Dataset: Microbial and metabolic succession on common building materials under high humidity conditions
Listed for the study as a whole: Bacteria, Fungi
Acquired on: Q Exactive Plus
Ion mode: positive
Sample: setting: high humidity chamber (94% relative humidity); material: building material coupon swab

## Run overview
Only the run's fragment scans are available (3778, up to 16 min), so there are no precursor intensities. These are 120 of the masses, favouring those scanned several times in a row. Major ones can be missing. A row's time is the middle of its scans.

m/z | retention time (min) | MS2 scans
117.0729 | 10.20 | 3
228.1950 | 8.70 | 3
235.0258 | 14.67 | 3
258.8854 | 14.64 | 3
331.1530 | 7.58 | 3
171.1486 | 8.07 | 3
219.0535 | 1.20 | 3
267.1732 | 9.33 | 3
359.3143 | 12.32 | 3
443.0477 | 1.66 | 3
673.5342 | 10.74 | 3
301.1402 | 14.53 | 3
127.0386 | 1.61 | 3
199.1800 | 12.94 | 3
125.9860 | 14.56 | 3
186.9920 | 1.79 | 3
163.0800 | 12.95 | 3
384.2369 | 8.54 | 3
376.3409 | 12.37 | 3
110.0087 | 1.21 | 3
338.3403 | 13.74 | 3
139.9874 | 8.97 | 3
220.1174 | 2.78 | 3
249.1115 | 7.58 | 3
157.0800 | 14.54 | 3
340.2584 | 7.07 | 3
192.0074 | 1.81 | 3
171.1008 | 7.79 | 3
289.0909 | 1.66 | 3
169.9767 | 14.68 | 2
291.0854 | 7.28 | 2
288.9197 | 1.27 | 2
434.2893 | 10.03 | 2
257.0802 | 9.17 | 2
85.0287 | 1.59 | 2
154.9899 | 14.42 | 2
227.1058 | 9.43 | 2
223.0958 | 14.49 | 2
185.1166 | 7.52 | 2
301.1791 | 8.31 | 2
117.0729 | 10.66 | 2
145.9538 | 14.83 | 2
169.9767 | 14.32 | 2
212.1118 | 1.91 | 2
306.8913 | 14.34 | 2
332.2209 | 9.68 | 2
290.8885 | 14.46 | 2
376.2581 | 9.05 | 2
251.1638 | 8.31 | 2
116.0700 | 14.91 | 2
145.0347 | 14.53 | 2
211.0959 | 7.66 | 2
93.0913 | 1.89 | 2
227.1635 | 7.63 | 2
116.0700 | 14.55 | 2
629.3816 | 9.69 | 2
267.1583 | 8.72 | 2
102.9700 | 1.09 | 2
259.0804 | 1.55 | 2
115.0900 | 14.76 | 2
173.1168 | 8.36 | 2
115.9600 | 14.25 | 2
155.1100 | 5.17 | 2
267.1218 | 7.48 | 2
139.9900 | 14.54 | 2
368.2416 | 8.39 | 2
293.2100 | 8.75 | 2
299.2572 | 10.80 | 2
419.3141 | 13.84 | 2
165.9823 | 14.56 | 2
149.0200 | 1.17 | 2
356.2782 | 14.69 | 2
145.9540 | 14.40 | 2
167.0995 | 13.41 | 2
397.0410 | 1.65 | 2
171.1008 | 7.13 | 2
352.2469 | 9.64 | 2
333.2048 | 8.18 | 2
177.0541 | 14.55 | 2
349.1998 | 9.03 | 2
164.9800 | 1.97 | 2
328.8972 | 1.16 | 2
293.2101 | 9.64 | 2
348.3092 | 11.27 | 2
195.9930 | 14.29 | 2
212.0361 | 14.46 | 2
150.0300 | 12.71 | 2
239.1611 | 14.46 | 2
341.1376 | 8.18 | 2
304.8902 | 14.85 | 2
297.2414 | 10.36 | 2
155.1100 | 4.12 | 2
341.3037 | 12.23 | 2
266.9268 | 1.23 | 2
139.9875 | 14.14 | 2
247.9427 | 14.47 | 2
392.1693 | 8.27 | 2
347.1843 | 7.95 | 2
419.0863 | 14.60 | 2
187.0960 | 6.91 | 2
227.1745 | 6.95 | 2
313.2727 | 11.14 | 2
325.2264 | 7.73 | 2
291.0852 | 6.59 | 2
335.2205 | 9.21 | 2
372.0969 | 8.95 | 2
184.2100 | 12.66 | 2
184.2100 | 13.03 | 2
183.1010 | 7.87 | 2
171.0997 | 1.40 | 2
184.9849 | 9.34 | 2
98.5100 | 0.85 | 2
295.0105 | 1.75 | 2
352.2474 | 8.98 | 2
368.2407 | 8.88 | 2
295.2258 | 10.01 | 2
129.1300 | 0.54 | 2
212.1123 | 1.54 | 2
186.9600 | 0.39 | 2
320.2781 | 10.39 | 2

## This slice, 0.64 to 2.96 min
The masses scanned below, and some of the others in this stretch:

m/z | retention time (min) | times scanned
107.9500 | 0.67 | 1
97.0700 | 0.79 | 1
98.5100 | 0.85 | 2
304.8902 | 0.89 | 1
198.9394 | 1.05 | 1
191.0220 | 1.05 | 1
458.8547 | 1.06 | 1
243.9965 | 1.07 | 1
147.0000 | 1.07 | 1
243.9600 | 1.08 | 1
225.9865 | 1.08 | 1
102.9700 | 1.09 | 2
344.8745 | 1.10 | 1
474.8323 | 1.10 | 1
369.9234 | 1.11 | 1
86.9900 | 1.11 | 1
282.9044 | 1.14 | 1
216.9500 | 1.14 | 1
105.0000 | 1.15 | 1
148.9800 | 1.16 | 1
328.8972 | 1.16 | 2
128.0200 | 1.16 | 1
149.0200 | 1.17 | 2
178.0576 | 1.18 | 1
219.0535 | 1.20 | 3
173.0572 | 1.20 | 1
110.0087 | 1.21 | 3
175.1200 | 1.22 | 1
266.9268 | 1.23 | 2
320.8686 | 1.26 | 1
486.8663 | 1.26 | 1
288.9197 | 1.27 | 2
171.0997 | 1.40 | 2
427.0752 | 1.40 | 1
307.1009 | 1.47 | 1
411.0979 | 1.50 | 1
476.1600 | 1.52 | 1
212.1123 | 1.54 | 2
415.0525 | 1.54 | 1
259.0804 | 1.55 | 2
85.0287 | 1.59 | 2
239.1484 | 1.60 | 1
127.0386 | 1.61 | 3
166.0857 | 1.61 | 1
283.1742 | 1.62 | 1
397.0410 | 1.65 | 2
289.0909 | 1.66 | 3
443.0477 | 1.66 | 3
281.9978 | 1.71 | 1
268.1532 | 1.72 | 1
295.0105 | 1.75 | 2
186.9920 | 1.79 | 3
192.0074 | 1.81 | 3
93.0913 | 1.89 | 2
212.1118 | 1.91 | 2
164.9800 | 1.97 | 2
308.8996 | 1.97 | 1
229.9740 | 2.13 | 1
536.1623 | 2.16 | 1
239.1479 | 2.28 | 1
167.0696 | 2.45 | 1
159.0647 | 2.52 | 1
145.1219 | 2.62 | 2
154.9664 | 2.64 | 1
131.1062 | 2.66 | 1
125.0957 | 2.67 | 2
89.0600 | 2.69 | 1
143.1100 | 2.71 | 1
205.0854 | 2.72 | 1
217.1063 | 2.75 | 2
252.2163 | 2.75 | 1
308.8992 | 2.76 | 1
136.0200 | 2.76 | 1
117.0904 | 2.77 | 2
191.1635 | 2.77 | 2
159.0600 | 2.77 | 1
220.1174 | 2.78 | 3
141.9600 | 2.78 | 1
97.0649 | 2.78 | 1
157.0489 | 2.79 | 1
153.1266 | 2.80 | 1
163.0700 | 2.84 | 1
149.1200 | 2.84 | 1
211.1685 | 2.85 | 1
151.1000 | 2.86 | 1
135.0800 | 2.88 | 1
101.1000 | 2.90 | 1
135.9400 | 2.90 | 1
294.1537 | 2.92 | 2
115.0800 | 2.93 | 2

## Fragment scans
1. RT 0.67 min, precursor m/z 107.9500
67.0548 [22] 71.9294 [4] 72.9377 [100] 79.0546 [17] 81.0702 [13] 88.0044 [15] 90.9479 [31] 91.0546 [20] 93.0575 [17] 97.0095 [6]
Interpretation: Likely iron adduct ion: FeH4O3+.

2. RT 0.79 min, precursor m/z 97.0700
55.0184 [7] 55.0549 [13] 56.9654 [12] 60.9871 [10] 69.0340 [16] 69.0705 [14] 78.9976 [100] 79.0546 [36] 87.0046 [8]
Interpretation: No formula scored well. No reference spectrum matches.

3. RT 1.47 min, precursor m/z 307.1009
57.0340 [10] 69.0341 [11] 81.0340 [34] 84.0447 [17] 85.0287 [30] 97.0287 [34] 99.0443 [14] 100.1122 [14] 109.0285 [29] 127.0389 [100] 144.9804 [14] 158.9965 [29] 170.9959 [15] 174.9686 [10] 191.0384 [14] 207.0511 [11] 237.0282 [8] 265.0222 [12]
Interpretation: Ion formula C12H19O9+; adduct and structure open.
Peaks:
57.0340 C3H5O+
69.0341 C4H5O+
81.0340 C5H5O+
85.0287 C4H5O2+
97.0287 C5H5O2+
99.0443 C5H7O2+
109.0285 C6H5O2+
127.0389 C6H7O3+

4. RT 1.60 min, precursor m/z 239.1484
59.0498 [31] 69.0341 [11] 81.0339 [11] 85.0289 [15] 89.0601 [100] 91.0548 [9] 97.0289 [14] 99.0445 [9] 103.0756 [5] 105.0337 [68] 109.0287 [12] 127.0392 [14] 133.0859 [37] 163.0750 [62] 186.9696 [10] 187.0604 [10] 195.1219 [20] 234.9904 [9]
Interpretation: Likely formula C10H22O6 ([M+H]+, ion C10H23O6+).
Possible structures for C10H22O6 [M+H]+ (probability):
pentaethylene glycol, OCCOCCOCCOCCOCCO (20%)
not listed (80%)
Peaks:
59.0498 C3H7O+
69.0341 C4H5O+
81.0339 C5H5O+
85.0289 C4H5O2+
89.0601 C4H9O2+
91.0548 C7H7+
97.0289 C5H5O2+
99.0445 C5H7O2+
103.0756 C5H11O2+
105.0337 C7H5O+
109.0287 C6H5O2+
127.0392 C6H7O3+
133.0859 C6H13O3+
195.1219 C8H19O5+ (C2H4O lost)

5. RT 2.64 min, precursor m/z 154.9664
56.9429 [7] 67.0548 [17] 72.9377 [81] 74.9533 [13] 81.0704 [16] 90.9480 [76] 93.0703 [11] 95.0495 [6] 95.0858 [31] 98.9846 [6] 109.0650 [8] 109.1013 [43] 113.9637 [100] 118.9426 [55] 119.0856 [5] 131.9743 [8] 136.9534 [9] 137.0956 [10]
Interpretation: Likely iron adduct ion: FeC4H5NO2+.

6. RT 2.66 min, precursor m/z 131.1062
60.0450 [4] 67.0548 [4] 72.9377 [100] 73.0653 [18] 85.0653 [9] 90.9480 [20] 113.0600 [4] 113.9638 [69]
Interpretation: Likely formula C7H14O2 ([M+H]+, ion C7H15O2+). Some main peaks are unassigned, so the spectrum may be mixed.

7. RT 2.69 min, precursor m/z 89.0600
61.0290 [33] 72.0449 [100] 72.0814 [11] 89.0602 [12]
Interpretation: Ion formula C4H9O2+; adduct and structure open. A better scan would help confirm this. Some main peaks are unassigned, so the spectrum may be mixed.

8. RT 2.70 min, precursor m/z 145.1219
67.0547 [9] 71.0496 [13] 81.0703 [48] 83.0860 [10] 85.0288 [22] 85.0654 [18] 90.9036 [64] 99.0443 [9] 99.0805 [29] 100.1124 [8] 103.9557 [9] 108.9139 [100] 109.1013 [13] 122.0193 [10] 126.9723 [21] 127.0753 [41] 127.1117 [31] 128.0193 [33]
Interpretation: Likely formula C8H16O2 ([M+H]+, ion C8H17O2+). Some main peaks are unassigned, so the spectrum may be mixed.

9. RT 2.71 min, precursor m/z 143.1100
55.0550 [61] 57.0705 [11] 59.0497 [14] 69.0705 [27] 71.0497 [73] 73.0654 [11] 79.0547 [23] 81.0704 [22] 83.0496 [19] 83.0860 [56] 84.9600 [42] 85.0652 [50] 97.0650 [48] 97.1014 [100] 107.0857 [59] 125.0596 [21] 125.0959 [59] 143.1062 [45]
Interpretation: No formula scored well. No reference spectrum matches.

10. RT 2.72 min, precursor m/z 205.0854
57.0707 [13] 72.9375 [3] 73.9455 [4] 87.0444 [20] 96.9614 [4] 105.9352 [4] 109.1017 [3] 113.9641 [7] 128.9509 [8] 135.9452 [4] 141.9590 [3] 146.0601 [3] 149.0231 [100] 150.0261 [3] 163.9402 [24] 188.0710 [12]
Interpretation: Ion formula C12H13O3+; adduct and structure open. A better scan would help confirm this.
Peaks:
57.0707 C4H9+
87.0444 C4H7O2+
149.0231 C8H5O3+ (C4H8 lost)

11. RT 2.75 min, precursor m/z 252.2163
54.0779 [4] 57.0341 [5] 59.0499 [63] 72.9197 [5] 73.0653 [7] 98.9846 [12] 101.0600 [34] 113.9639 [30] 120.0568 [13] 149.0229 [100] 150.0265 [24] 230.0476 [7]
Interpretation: Tentative composition C12H30NO4+. This spectrum alone may not be enough to confirm it. Some main peaks are unassigned, so the spectrum may be mixed.

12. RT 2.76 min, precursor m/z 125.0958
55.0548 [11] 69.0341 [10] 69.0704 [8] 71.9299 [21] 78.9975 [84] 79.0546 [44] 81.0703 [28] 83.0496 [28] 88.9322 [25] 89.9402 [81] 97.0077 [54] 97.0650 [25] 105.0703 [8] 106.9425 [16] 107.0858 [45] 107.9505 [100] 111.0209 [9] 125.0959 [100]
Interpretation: Ion formula C8H13O+; adduct and structure open. A better scan would help confirm this. Some main peaks are unassigned, so the spectrum may be mixed.

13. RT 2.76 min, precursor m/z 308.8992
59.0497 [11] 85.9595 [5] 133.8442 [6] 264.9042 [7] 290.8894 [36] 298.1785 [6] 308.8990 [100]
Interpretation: Likely inorganic or metal-containing ion.

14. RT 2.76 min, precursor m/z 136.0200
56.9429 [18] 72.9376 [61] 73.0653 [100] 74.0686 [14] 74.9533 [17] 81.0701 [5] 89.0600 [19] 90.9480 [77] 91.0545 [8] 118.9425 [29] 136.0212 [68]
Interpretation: No formula scored well. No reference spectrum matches.

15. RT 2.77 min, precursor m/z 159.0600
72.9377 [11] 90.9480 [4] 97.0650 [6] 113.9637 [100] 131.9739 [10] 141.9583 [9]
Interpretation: Likely inorganic or metal-containing ion.

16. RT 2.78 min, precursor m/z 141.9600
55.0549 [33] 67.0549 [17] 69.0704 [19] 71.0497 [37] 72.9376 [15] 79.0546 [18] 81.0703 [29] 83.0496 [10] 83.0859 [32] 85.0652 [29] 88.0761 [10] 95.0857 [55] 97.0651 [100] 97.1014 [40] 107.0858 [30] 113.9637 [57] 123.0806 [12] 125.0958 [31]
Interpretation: No formula scored well. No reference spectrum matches.

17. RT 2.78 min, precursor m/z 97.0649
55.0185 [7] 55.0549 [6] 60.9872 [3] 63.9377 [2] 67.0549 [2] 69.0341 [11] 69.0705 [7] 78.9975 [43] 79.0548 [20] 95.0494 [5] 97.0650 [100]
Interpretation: Tentative composition C6H9O+. A better scan would help confirm this.
Peaks:
55.0185 C3H3O+ (C3H6 lost)
55.0549 C4H7+ (C2H2O lost)
67.0549 C5H7+ (CH2O lost)
69.0341 C4H5O+ (C2H4 lost)
69.0705 C5H9+ (CO lost)
79.0548 C6H7+ (H2O lost)
97.0650 C6H9O+ (precursor)

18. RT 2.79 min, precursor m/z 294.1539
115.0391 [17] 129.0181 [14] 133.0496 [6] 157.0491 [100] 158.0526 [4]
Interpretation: Likely Triethyl citrate, CCOC(=O)CC(O)(CC(=O)OCC)C(=O)OCC (C12H20O7, [M+NH4]+). Class: Carboxylic acids and derivatives.
Possible structures for C12H20O7 [M+NH4]+ (probability):
Triethyl citrate, CCOC(=O)CC(O)(CC(=O)OCC)C(=O)OCC (88%)
not listed (12%)
Peaks:
115.0391 C5H7O3+
129.0181 C5H5O4+
133.0496 C5H9O4+
157.0491 C7H9O4+

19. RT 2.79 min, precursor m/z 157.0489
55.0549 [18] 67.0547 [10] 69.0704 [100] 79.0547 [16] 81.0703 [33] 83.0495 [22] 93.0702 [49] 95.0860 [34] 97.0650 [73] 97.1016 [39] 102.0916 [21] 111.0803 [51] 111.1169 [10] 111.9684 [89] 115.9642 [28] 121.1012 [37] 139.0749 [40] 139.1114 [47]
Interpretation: Ion formula C7H9O4+; adduct and structure open. A better scan would help confirm this. Some main peaks are unassigned, so the spectrum may be mixed.

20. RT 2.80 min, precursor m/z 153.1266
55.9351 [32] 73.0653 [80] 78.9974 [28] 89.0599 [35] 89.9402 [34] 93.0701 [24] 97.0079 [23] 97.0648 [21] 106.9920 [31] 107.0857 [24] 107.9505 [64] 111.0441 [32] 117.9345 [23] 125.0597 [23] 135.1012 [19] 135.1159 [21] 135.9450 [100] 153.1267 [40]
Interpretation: Likely formula C10H16O ([M+H]+, ion C10H17O+). Some main peaks are unassigned, so the spectrum may be mixed.

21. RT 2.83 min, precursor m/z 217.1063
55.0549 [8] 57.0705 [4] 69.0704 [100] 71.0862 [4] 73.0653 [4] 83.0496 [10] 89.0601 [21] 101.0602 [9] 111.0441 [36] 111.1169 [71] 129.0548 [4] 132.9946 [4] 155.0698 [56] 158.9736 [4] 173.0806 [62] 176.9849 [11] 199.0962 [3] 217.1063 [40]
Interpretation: Likely formula C10H16O5 ([M+H]+, ion C10H17O5+).
Peaks:
55.0549 C4H7+
57.0705 C4H9+
69.0704 C5H9+
71.0862 C5H11+
73.0653 C4H9O+
83.0496 C5H7O+
89.0601 C4H9O2+
101.0602 C5H9O2+
111.0441 C6H7O2+
111.1169 C8H15+
155.0698 C8H11O3+ (C2H6O2 lost)
173.0806 C8H13O4+ (C2H4O lost)
217.1063 C10H17O5+ (precursor)

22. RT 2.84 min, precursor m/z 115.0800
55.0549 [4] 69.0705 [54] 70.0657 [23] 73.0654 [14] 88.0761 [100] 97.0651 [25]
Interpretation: No formula scored well. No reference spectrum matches.

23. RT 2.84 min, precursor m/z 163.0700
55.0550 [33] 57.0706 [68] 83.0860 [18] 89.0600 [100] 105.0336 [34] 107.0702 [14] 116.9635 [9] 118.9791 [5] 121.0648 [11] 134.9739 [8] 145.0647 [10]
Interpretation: Fragments with one fitting formula: 107.0702 C4H11O3+, 89.0600 C4H9O2+. No formula scored well. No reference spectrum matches.

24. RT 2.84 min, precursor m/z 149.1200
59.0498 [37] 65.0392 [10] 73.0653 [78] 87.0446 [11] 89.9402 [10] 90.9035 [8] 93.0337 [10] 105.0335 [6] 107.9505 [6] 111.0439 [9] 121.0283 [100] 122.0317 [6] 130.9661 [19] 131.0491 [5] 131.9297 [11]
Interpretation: No formula scored well. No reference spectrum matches.

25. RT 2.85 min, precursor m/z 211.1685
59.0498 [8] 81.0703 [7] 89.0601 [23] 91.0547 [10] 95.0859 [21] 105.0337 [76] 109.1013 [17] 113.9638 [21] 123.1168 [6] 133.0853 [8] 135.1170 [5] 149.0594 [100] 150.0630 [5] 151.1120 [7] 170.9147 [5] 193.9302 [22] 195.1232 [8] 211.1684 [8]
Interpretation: Likely formula C13H22O2 ([M+H]+, ion C13H23O2+). Some main peaks are unassigned, so the spectrum may be mixed.

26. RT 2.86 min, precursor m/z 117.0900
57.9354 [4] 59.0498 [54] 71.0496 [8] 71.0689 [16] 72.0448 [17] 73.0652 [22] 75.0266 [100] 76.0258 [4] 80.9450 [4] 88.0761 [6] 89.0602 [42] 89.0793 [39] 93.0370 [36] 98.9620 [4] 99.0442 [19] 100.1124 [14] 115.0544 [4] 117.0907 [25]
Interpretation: Ion formula C6H13O2+; adduct and structure open. Some main peaks are unassigned, so the spectrum may be mixed.

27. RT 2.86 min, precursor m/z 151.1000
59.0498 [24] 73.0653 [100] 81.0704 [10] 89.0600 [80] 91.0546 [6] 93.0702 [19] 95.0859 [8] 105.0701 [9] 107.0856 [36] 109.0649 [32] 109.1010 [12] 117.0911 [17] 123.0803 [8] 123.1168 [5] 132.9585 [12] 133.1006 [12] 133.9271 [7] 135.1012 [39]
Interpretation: Fragments with one fitting formula: 109.1010 C8H13+, 109.0649 C7H9O+, 107.0856 C8H11+, 105.0701 C8H9+, 95.0859 C7H11+, 93.0702 C7H9+, 91.0546 C7H7+, 81.0704 C6H9+. No formula scored well. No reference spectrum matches.

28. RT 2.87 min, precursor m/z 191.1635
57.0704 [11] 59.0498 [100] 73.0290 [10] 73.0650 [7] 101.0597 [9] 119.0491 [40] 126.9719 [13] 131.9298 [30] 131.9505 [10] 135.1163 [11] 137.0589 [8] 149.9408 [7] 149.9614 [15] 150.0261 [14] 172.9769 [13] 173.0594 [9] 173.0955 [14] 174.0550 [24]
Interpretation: Likely formula C10H22O3 ([M+H]+, ion C10H23O3+). Some main peaks are unassigned, so the spectrum may be mixed.

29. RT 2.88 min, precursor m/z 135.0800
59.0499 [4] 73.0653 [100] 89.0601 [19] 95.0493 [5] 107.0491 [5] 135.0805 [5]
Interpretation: Ion formula C9H11O+; adduct and structure open.

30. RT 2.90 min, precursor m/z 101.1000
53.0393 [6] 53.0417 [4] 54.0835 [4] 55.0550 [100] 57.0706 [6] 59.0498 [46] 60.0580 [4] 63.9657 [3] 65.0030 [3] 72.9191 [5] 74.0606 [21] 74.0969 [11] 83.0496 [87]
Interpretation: No formula scored well. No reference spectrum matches.

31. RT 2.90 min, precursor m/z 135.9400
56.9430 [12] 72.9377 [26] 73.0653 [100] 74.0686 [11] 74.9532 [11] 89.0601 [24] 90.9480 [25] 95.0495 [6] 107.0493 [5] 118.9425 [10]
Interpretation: No formula scored well. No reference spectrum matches.

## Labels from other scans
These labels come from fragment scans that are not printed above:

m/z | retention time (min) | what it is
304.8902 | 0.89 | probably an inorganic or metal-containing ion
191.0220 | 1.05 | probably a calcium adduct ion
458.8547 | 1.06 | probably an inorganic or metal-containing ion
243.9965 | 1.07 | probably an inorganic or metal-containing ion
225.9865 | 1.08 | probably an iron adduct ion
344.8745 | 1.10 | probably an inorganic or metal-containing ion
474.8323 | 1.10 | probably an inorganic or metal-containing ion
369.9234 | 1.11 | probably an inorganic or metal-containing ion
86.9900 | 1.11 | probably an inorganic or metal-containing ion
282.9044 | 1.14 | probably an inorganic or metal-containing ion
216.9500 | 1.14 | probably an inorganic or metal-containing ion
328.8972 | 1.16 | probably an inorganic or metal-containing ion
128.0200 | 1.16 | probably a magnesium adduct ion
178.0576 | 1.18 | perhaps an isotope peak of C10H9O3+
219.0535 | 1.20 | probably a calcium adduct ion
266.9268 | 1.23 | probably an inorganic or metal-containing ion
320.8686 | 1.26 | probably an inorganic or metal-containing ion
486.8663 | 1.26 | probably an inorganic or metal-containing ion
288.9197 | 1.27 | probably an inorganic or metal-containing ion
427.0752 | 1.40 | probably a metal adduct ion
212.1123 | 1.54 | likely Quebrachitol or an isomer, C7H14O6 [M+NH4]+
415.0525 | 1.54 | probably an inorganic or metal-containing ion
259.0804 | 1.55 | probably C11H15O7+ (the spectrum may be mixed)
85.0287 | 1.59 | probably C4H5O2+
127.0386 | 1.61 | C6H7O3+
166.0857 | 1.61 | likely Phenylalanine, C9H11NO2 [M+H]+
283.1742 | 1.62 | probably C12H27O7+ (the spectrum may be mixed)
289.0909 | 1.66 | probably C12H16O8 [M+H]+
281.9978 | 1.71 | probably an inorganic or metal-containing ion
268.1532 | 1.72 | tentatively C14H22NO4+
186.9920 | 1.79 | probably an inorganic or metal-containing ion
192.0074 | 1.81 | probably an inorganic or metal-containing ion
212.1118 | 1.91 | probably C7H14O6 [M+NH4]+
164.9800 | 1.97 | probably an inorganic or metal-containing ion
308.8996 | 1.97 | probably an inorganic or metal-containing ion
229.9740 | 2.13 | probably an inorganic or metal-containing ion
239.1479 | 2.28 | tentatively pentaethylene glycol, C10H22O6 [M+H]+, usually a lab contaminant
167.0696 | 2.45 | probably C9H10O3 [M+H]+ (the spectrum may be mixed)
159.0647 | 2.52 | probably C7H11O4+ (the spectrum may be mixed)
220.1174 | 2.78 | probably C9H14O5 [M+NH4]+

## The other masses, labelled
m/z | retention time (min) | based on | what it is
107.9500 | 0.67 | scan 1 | probably an iron adduct ion
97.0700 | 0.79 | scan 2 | not assigned
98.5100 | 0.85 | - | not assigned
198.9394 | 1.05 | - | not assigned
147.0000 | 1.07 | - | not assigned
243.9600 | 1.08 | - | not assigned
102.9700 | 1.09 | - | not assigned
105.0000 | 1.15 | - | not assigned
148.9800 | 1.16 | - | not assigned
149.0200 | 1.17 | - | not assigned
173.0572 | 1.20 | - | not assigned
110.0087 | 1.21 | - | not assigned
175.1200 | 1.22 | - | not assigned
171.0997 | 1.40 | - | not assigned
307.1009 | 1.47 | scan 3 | C12H19O9+
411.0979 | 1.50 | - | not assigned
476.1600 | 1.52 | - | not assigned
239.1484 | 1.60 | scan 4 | probably C10H22O6 [M+H]+
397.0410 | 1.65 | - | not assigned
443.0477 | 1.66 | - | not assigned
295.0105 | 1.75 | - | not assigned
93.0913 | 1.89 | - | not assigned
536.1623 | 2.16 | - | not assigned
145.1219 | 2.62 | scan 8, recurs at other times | probably C8H16O2 [M+H]+ (the spectrum may be mixed) (perhaps background, or a peak's tail)
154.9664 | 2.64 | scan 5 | probably an iron adduct ion
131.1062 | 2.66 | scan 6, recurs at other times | probably C7H14O2 [M+H]+ (the spectrum may be mixed) (perhaps background, or a peak's tail)
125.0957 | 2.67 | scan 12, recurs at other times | probably C8H13O+ (the spectrum may be mixed) (perhaps background, or a peak's tail)
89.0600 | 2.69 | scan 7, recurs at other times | probably C4H9O2+ (the spectrum may be mixed) (perhaps background, or a peak's tail)
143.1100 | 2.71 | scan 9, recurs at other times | not assigned (perhaps background, or a peak's tail)
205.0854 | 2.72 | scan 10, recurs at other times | probably C12H13O3+ (perhaps background, or a peak's tail)
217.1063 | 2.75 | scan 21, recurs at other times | probably C10H16O5 [M+H]+ (perhaps background, or a peak's tail)
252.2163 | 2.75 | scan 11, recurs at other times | tentatively C12H30NO4+ (the spectrum may be mixed) (perhaps background, or a peak's tail)
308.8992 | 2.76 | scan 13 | probably an inorganic or metal-containing ion
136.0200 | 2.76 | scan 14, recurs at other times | not assigned (perhaps background, or a peak's tail)
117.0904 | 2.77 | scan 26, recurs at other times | probably C6H13O2+ (the spectrum may be mixed) (perhaps background, or a peak's tail)
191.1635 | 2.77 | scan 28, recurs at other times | probably C10H22O3 [M+H]+ (the spectrum may be mixed) (perhaps background, or a peak's tail)
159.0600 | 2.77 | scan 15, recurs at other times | probably an inorganic or metal-containing ion (perhaps background, or a peak's tail)
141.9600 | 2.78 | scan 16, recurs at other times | not assigned (perhaps background, or a peak's tail)
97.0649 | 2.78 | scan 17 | tentatively C6H9O+
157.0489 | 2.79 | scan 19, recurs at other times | probably C7H9O4+ (the spectrum may be mixed) (perhaps background, or a peak's tail)
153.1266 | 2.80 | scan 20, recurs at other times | probably C10H16O [M+H]+ (the spectrum may be mixed) (perhaps background, or a peak's tail)
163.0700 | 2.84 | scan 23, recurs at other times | not assigned (perhaps background, or a peak's tail)
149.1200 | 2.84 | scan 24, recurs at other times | not assigned (perhaps background, or a peak's tail)
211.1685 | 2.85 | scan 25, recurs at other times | probably C13H22O2 [M+H]+ (the spectrum may be mixed) (perhaps background, or a peak's tail)
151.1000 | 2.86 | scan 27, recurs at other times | not assigned (perhaps background, or a peak's tail)
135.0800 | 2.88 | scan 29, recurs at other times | probably C9H11O+ (perhaps background, or a peak's tail)
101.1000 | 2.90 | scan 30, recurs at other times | not assigned (perhaps background, or a peak's tail)
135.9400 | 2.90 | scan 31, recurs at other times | not assigned (perhaps background, or a peak's tail)
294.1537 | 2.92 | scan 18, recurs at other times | likely Triethyl citrate, C12H20O7 [M+NH4]+, usually a lab contaminant (perhaps background, or a peak's tail)
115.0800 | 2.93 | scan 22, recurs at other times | not assigned (perhaps background, or a peak's tail)